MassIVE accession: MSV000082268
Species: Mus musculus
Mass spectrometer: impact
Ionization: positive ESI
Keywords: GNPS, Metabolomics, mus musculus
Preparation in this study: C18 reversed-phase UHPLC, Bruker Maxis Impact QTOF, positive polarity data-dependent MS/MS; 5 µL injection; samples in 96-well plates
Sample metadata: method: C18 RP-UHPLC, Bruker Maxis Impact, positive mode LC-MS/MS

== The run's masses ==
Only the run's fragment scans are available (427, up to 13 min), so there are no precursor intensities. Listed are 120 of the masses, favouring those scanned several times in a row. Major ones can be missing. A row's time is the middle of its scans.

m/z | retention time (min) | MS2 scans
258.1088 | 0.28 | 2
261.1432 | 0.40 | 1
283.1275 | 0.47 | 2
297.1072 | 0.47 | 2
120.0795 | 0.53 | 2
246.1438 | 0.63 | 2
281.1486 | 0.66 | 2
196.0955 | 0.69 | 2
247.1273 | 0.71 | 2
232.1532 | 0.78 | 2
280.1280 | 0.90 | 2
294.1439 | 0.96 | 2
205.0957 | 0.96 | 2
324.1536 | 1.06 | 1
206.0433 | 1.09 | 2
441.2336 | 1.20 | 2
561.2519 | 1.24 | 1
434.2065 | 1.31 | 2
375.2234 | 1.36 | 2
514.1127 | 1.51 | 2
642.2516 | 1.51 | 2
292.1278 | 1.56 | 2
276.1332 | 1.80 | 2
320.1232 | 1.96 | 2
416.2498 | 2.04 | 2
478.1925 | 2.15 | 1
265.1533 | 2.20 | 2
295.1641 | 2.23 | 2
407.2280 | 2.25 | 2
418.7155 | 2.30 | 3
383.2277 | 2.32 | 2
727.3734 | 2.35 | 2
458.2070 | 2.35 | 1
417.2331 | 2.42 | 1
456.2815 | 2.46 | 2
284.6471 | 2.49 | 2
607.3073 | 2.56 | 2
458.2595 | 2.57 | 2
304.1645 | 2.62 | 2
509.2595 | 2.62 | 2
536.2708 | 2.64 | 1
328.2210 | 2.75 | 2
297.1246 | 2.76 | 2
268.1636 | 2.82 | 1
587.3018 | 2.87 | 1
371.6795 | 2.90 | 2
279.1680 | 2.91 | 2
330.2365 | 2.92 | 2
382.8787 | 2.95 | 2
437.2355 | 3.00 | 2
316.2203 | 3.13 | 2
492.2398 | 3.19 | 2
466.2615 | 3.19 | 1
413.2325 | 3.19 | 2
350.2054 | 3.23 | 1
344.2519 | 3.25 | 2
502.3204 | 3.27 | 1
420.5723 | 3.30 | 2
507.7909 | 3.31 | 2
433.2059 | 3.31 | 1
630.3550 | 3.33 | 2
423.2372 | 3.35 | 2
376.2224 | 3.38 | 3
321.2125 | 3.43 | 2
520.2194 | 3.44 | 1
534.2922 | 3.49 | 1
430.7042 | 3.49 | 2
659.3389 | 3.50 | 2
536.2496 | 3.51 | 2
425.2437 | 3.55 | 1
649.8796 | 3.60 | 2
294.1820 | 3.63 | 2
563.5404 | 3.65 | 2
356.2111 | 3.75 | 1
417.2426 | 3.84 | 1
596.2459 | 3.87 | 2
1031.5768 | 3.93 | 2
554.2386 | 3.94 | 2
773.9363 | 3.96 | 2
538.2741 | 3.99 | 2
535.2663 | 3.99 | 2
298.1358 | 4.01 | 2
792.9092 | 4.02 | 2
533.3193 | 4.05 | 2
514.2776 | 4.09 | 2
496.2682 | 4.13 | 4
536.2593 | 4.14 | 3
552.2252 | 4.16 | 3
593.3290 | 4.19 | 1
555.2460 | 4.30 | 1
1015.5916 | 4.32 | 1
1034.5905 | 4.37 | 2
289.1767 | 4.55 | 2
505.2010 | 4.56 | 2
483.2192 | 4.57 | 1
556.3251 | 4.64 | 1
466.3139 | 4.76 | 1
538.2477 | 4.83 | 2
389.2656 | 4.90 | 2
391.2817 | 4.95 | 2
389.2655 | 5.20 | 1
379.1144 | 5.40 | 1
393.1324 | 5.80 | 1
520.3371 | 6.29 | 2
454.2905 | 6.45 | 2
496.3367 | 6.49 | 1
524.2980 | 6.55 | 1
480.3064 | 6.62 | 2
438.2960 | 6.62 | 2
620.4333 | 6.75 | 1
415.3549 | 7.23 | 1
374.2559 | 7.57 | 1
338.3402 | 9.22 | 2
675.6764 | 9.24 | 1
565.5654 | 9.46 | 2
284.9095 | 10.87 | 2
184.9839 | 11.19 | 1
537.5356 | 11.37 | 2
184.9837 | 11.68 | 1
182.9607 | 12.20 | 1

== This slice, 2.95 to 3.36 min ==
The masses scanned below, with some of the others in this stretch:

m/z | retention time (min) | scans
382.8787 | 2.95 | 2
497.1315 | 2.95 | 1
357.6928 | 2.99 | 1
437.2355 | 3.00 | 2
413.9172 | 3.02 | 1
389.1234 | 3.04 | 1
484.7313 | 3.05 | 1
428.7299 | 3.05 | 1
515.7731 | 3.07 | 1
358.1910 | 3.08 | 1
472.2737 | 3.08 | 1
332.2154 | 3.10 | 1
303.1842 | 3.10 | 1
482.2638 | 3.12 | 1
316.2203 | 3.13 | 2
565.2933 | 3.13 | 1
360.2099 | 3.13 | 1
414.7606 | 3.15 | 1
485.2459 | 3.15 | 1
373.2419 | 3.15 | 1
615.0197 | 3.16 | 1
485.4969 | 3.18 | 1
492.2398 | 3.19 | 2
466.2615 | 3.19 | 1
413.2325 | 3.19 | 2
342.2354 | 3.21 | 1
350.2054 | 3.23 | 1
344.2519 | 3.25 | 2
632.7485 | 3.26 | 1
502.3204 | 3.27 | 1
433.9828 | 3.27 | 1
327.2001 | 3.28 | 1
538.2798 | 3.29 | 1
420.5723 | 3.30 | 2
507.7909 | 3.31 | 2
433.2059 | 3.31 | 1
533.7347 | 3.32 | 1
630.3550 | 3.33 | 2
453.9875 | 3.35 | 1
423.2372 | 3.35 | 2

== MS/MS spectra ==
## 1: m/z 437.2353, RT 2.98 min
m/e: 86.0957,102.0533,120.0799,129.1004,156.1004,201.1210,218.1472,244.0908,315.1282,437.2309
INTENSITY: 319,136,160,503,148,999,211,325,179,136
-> By mass alone: 102.0533 C4H8NO2+, 86.0957 C5H12N+.

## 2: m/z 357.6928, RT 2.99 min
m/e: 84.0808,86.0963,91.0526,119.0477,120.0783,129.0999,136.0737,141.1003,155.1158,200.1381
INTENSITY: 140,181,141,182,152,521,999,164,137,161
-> By mass alone: 91.0526 C7H7+, 86.0963 C5H12N+, 84.0808 C5H10N+.

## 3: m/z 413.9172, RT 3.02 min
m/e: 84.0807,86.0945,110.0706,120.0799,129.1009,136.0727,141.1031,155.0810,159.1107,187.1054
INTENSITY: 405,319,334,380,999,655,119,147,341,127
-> By mass alone: 86.0945 C5H12N+, 84.0807 C5H10N+.

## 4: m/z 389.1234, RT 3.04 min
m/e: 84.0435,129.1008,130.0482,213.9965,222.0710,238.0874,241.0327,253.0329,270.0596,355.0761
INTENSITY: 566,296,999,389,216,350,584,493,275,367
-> By mass alone: 130.0482 C5H8NO3+, 84.0435 C4H6NO+.

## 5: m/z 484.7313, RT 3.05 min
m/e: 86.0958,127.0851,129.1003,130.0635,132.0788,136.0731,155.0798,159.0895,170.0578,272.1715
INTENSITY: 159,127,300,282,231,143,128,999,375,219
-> By mass alone: 159.0895 C10H11N2+, 132.0788 C9H10N+, 130.0635 C9H8N+, 86.0958 C5H12N+.

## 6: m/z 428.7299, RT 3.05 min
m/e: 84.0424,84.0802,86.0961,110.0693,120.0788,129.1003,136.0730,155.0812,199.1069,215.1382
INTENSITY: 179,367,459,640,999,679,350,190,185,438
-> By mass alone: 86.0961 C5H12N+, 84.0802 C5H10N+.

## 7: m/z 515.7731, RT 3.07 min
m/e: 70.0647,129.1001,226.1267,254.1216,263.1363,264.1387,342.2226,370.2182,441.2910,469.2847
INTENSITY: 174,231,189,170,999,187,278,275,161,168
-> By mass alone: 70.0647 C4H8N+.

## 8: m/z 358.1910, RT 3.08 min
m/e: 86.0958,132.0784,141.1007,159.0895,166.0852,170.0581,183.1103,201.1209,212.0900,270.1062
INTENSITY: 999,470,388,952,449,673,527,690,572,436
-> By mass alone: 159.0895 C10H11N2+, 86.0958 C5H12N+.

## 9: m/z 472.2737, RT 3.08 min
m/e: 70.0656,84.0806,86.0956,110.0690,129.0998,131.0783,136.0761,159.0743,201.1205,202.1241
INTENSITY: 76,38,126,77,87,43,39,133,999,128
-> Best ion formula, uncertain: C21H38N5O7+. The call may need more than this one scan. Confidence 0.55.
Assigned peaks:
m/z 86.0956 C5H12N+
m/z 159.0743 C6H11N2O3+
m/z 201.1205 C9H17N2O3+

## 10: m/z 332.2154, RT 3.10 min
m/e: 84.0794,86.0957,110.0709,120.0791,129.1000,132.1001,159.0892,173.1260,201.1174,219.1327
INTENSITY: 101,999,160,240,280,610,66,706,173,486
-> Ion C15H30N3O5+, likely [M+H]+ of C15H29N3O5; structure open. Confidence 0.94.
Chance of each structure for C15H29N3O5 [M+H]+:
0.11 Ile-Ser-Ile, CCC(C)C(N)C(=O)NC(CO)C(=O)NC(C(=O)O)C(C)CC
0.06 Leu-Ser-Leu, CC(C)CC(N)C(=O)NC(CO)C(=O)NC(CC(C)C)C(=O)O
0.04 Ile-Ser-Leu, CCC(C)C(N)C(=O)NC(CO)C(=O)NC(CC(C)C)C(=O)O
0.04 Leu-Ser-Ile, CCC(C)C(NC(=O)C(CO)NC(=O)C(N)CC(C)C)C(=O)O
0.75 other
Assigned peaks:
m/z 84.0794 C5H10N+
m/z 86.0957 C5H12N+
m/z 110.0709 C5H8N3+
m/z 132.1001 C6H14NO2+
m/z 159.0892 C10H11N2+
m/z 173.1260 C8H17N2O2+
m/z 219.1327 C9H19N2O4+

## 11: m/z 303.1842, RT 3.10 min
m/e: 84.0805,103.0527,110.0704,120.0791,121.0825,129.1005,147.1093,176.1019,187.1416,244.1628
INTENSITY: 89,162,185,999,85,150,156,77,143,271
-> By mass alone: 103.0527 C8H7+, 84.0805 C5H10N+.

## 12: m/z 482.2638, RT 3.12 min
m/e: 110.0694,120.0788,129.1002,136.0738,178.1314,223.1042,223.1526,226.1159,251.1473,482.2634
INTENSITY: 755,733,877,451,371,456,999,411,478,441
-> By mass alone: 110.0694 C5H8N3+.

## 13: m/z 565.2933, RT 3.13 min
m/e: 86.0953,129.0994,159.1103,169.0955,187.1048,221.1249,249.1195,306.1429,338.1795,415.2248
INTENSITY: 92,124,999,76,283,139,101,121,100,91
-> Ion C26H41N6O8+, likely [M+H]+ of C26H40N6O8; structure open. Confidence 0.88. Likely class: Polypeptides. A better scan would help confirm this.
Assigned peaks:
m/z 86.0953 C5H12N+
m/z 159.1103 C7H15N2O2+
m/z 169.0955 C8H13N2O2+
m/z 187.1048 C8H15N2O3+
m/z 415.2248 C17H31N6O6+

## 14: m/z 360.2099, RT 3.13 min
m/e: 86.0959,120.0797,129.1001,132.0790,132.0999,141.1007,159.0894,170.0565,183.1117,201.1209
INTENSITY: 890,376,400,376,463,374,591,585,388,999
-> Ion C16H30N3O6+, likely [M+H]+ of C16H29N3O6; structure open. Confidence 0.98.
Chance of each structure for C16H29N3O6 [M+H]+:
0.09 Leu-Asp-Leu, CC(C)CC(N)C(=O)NC(CC(=O)O)C(=O)NC(CC(C)C)C(=O)O
0.06 Leu-Asp-Ile, CCC(C)C(NC(=O)C(CC(=O)O)NC(=O)C(N)CC(C)C)C(=O)O
0.05 Asp-Leu-Leu, CC(C)CC(NC(=O)C(CC(C)C)NC(=O)C(N)CC(=O)O)C(=O)O
0.05 Ile-Asp-Ile, CCC(C)C(N)C(=O)NC(CC(=O)O)C(=O)NC(C(=O)O)C(C)CC
0.04 Asp-Ile-Leu, CCC(C)C(NC(=O)C(N)CC(=O)O)C(=O)NC(CC(C)C)C(=O)O
0.71 other
Assigned peaks:
m/z 86.0959 C5H12N+
m/z 132.0790 C9H10N+
m/z 132.0999 C6H14NO2+
m/z 141.1007 C7H13N2O+
m/z 159.0894 C10H11N2+
m/z 170.0565 C8H10O4+•
m/z 183.1117 C9H15N2O2+
m/z 201.1209 C9H17N2O3+

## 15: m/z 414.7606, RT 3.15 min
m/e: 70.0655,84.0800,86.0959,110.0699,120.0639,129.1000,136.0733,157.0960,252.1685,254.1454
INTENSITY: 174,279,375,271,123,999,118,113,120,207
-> By mass alone: 120.0639 C4H10NO3+, 86.0959 C5H12N+, 84.0800 C5H10N+.

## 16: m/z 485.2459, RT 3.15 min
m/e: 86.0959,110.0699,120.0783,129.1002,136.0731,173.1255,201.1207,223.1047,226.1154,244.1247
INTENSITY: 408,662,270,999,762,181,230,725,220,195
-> By mass alone: 86.0959 C5H12N+.

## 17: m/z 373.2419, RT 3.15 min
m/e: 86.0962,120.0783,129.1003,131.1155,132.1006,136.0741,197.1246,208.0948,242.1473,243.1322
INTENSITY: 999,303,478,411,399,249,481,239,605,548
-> Ion C17H33N4O5+, likely [M+H]+ of C17H32N4O5; structure open. Confidence 0.85.
Assigned peaks:
m/z 86.0962 C5H12N+
m/z 131.1155 C6H15N2O+
m/z 132.1006 C6H14NO2+
m/z 136.0741 C8H10NO+
m/z 242.1473 C11H20N3O3+
m/z 243.1322 C11H19N2O4+

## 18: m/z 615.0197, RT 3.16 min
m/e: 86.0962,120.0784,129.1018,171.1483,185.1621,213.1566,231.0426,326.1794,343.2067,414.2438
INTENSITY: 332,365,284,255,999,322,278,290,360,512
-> By mass alone: 171.1483 C9H19N2O+, 86.0962 C5H12N+.

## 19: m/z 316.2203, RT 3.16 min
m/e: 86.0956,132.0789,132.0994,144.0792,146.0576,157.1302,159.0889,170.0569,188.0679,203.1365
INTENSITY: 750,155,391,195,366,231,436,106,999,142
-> Ion C15H30N3O4+, likely [M+H]+ of C15H29N3O4; structure open.

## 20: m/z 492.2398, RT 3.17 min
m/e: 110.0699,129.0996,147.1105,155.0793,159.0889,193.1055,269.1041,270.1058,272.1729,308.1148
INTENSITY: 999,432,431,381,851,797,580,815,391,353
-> By mass alone: 147.1105 C6H15N2O2+.

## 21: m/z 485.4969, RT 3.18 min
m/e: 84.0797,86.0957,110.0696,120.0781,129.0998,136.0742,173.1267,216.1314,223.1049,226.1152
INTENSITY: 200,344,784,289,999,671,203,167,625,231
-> By mass alone: 110.0696 C5H8N3+, 86.0957 C5H12N+, 84.0797 C5H10N+.

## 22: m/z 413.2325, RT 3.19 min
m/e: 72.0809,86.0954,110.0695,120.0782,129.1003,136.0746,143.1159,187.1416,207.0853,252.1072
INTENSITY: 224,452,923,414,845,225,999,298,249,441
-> By mass alone: 136.0746 C8H10NO+, 110.0695 C5H8N3+, 86.0954 C5H12N+, 72.0809 C4H10N+.

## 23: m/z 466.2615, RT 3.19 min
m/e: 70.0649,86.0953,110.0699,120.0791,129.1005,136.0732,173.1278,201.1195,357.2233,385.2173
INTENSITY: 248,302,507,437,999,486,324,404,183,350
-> By mass alone: 86.0953 C5H12N+, 70.0649 C4H8N+.

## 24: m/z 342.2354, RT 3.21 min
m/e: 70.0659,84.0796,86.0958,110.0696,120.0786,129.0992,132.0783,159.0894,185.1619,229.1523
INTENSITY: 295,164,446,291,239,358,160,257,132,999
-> Ion C17H32N3O4+, likely [M+H]+ of C17H31N3O4; structure open. Confidence 0.98.
Chance of each structure for C17H31N3O4 [M+H]+:
0.20 diprotin A, CCC(C)C(N)C(=O)N1CCCC1C(=O)NC(C(=O)O)C(C)CC
0.06 Leu-Pro-Ile, CCC(C)C(NC(=O)C1CCCN1C(=O)C(N)CC(C)C)C(=O)O
0.05 Ile-Pro-Leu, CCC(C)C(N)C(=O)N1CCCC1C(=O)NC(CC(C)C)C(=O)O
0.04 Leu-Pro-Leu, CC(C)CC(N)C(=O)N1CCCC1C(=O)NC(CC(C)C)C(=O)O
0.65 other
Assigned peaks:
m/z 84.0796 C5H10N+
m/z 86.0958 C5H12N+
m/z 110.0696 C5H8N3+
m/z 132.0783 C9H10N+
m/z 159.0894 C10H11N2+
m/z 185.1619 C10H21N2O+
m/z 229.1523 C11H21N2O3+

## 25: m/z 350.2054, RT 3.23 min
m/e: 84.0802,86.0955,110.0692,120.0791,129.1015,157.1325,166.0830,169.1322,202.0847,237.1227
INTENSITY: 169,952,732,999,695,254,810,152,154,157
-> [M+H]+ of C18H27N3O4; a weak lead is Leu-Ala-Phe, CC(C)CC(N)C(=O)NC(C)C(=O)NC(Cc1ccccc1)C(=O)O or something close to it. Confidence 0.51.
Chance of each structure for C18H27N3O4 [M+H]+:
0.10 Leu-Ala-Phe, CC(C)CC(N)C(=O)NC(C)C(=O)NC(Cc1ccccc1)C(=O)O
0.04 Ala-Leu-Phe, CC(C)CC(NC(=O)C(C)N)C(=O)NC(Cc1ccccc1)C(=O)O
0.03 Ala-Ile-Phe, CCC(C)C(NC(=O)C(C)N)C(=O)NC(Cc1ccccc1)C(=O)O
0.83 other
Assigned peaks:
m/z 84.0802 C5H10N+
m/z 86.0955 C5H12N+
m/z 110.0692 C5H8N3+
m/z 157.1325 C8H17N2O+
m/z 169.1322 C9H17N2O+
m/z 202.0847 C12H12NO2+
m/z 237.1227 C15H15N3+•

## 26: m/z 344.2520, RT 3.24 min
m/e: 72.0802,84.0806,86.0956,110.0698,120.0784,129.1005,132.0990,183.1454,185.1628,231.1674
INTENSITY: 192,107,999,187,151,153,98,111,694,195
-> Ion C17H34N3O4+, likely [M+H]+ of C17H33N3O4; structure open. Confidence 0.92. Likely class: Polypeptides.
Chance of each structure for C17H33N3O4 [M+H]+:
0.06 Val-Ile-Ile, CCC(C)C(NC(=O)C(NC(=O)C(N)C(C)C)C(C)CC)C(=O)O
0.04 Val-Ile-Leu, CCC(C)C(NC(=O)C(N)C(C)C)C(=O)NC(CC(C)C)C(=O)O
0.03 Val-Leu-Ile, CCC(C)C(NC(=O)C(CC(C)C)NC(=O)C(N)C(C)C)C(=O)O
0.87 other
Assigned peaks:
m/z 72.0802 C4H10N+
m/z 84.0806 C5H10N+
m/z 86.0956 C5H12N+
m/z 110.0698 C5H8N3+
m/z 185.1628 C10H21N2O+
m/z 231.1674 C11H23N2O3+

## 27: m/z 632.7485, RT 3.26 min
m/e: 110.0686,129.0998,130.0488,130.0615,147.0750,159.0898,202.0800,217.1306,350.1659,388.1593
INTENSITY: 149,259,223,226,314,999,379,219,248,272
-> By mass alone: 159.0898 C10H11N2+, 130.0488 C5H8NO3+.

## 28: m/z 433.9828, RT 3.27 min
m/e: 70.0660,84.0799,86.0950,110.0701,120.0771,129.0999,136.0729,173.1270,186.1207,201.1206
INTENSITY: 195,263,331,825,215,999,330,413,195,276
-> By mass alone: 86.0950 C5H12N+, 84.0799 C5H10N+.

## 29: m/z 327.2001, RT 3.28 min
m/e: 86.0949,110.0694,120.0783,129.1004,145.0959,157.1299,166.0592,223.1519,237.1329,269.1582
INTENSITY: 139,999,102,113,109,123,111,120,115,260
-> Tentative formulas, best first: C15H27N4O4+, score 0.12. By mass alone: 110.0694 C5H8N3+, 86.0949 C5H12N+.

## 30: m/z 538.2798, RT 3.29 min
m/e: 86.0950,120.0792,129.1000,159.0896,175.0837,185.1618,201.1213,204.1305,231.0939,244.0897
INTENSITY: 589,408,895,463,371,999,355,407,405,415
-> By mass alone: 159.0896 C10H11N2+, 86.0950 C5H12N+.

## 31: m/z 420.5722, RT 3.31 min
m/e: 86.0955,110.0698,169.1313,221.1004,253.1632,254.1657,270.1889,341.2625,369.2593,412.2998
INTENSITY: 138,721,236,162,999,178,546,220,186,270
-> By mass alone: 110.0698 C5H8N3+, 86.0955 C5H12N+.

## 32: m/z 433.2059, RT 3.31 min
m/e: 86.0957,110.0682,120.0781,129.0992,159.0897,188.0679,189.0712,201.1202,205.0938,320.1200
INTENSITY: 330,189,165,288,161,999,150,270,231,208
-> [M+H]+ of C21H28N4O6; a weak lead is CCC(C)C(N)C(=O)NC(CC(=O)O)C(=O)NC(Cc1c[nH]c2ccccc12)C(=O)O or something close to it. Confidence 0.51.
Assigned peaks:
m/z 86.0957 C5H12N+
m/z 159.0897 C10H11N2+
m/z 188.0679 C11H10NO2+
m/z 201.1202 C9H17N2O3+
m/z 205.0938 C11H13N2O2+
m/z 320.1200 C15H18N3O5+

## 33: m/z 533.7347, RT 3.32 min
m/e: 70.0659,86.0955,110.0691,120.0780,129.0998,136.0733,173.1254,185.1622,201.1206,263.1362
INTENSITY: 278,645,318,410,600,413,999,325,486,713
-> By mass alone: 86.0955 C5H12N+.

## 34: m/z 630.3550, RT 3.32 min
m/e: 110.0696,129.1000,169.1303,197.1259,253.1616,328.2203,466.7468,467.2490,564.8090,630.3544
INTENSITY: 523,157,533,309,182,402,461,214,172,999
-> By mass alone: 110.0696 C5H8N3+.

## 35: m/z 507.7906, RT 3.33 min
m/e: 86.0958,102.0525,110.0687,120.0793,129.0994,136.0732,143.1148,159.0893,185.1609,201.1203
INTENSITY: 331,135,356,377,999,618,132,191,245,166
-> By mass alone: 159.0893 C10H11N2+, 86.0958 C5H12N+.

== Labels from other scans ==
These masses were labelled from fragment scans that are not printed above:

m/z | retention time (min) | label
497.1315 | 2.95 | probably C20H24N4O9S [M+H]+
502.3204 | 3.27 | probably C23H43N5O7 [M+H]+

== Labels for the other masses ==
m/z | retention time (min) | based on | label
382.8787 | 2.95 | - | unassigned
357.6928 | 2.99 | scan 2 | unassigned
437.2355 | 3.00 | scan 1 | unassigned
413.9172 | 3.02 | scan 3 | unassigned
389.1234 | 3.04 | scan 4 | unassigned
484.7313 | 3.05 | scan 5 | unassigned
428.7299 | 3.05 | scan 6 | unassigned
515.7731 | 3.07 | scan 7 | unassigned
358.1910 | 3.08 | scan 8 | unassigned
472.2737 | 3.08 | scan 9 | tentatively C21H38N5O7+
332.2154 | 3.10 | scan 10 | probably C15H29N3O5 [M+H]+
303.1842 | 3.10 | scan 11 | unassigned
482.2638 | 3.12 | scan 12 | unassigned
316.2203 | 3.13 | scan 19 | probably C15H29N3O4 [M+H]+
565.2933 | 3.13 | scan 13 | probably C26H40N6O8 [M+H]+
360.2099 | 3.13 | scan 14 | probably C16H29N3O6 [M+H]+
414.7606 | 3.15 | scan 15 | unassigned
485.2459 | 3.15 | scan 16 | unassigned
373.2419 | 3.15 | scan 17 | probably C17H32N4O5 [M+H]+
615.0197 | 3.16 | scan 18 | unassigned
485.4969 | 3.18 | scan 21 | unassigned
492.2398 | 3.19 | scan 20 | unassigned
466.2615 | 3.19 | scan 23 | unassigned
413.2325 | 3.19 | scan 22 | unassigned
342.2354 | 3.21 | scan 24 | probably C17H31N3O4 [M+H]+
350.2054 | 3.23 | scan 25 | tentatively Leu-Ala-Phe or an isomer, C18H27N3O4 [M+H]+
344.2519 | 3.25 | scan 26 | probably C17H33N3O4 [M+H]+
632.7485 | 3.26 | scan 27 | unassigned
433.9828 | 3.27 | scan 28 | unassigned
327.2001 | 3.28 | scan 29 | unassigned
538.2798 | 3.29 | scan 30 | unassigned
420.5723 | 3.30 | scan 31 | unassigned
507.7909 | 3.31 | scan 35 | unassigned
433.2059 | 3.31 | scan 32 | tentatively CCC(C)C(N)C(=O)NC(CC(=O)O)C(=O)NC(Cc1c[nH]c2ccccc12)C(=O)O or an isomer, C21H28N4O6 [M+H]+
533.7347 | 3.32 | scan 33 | unassigned
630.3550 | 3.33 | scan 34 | unassigned
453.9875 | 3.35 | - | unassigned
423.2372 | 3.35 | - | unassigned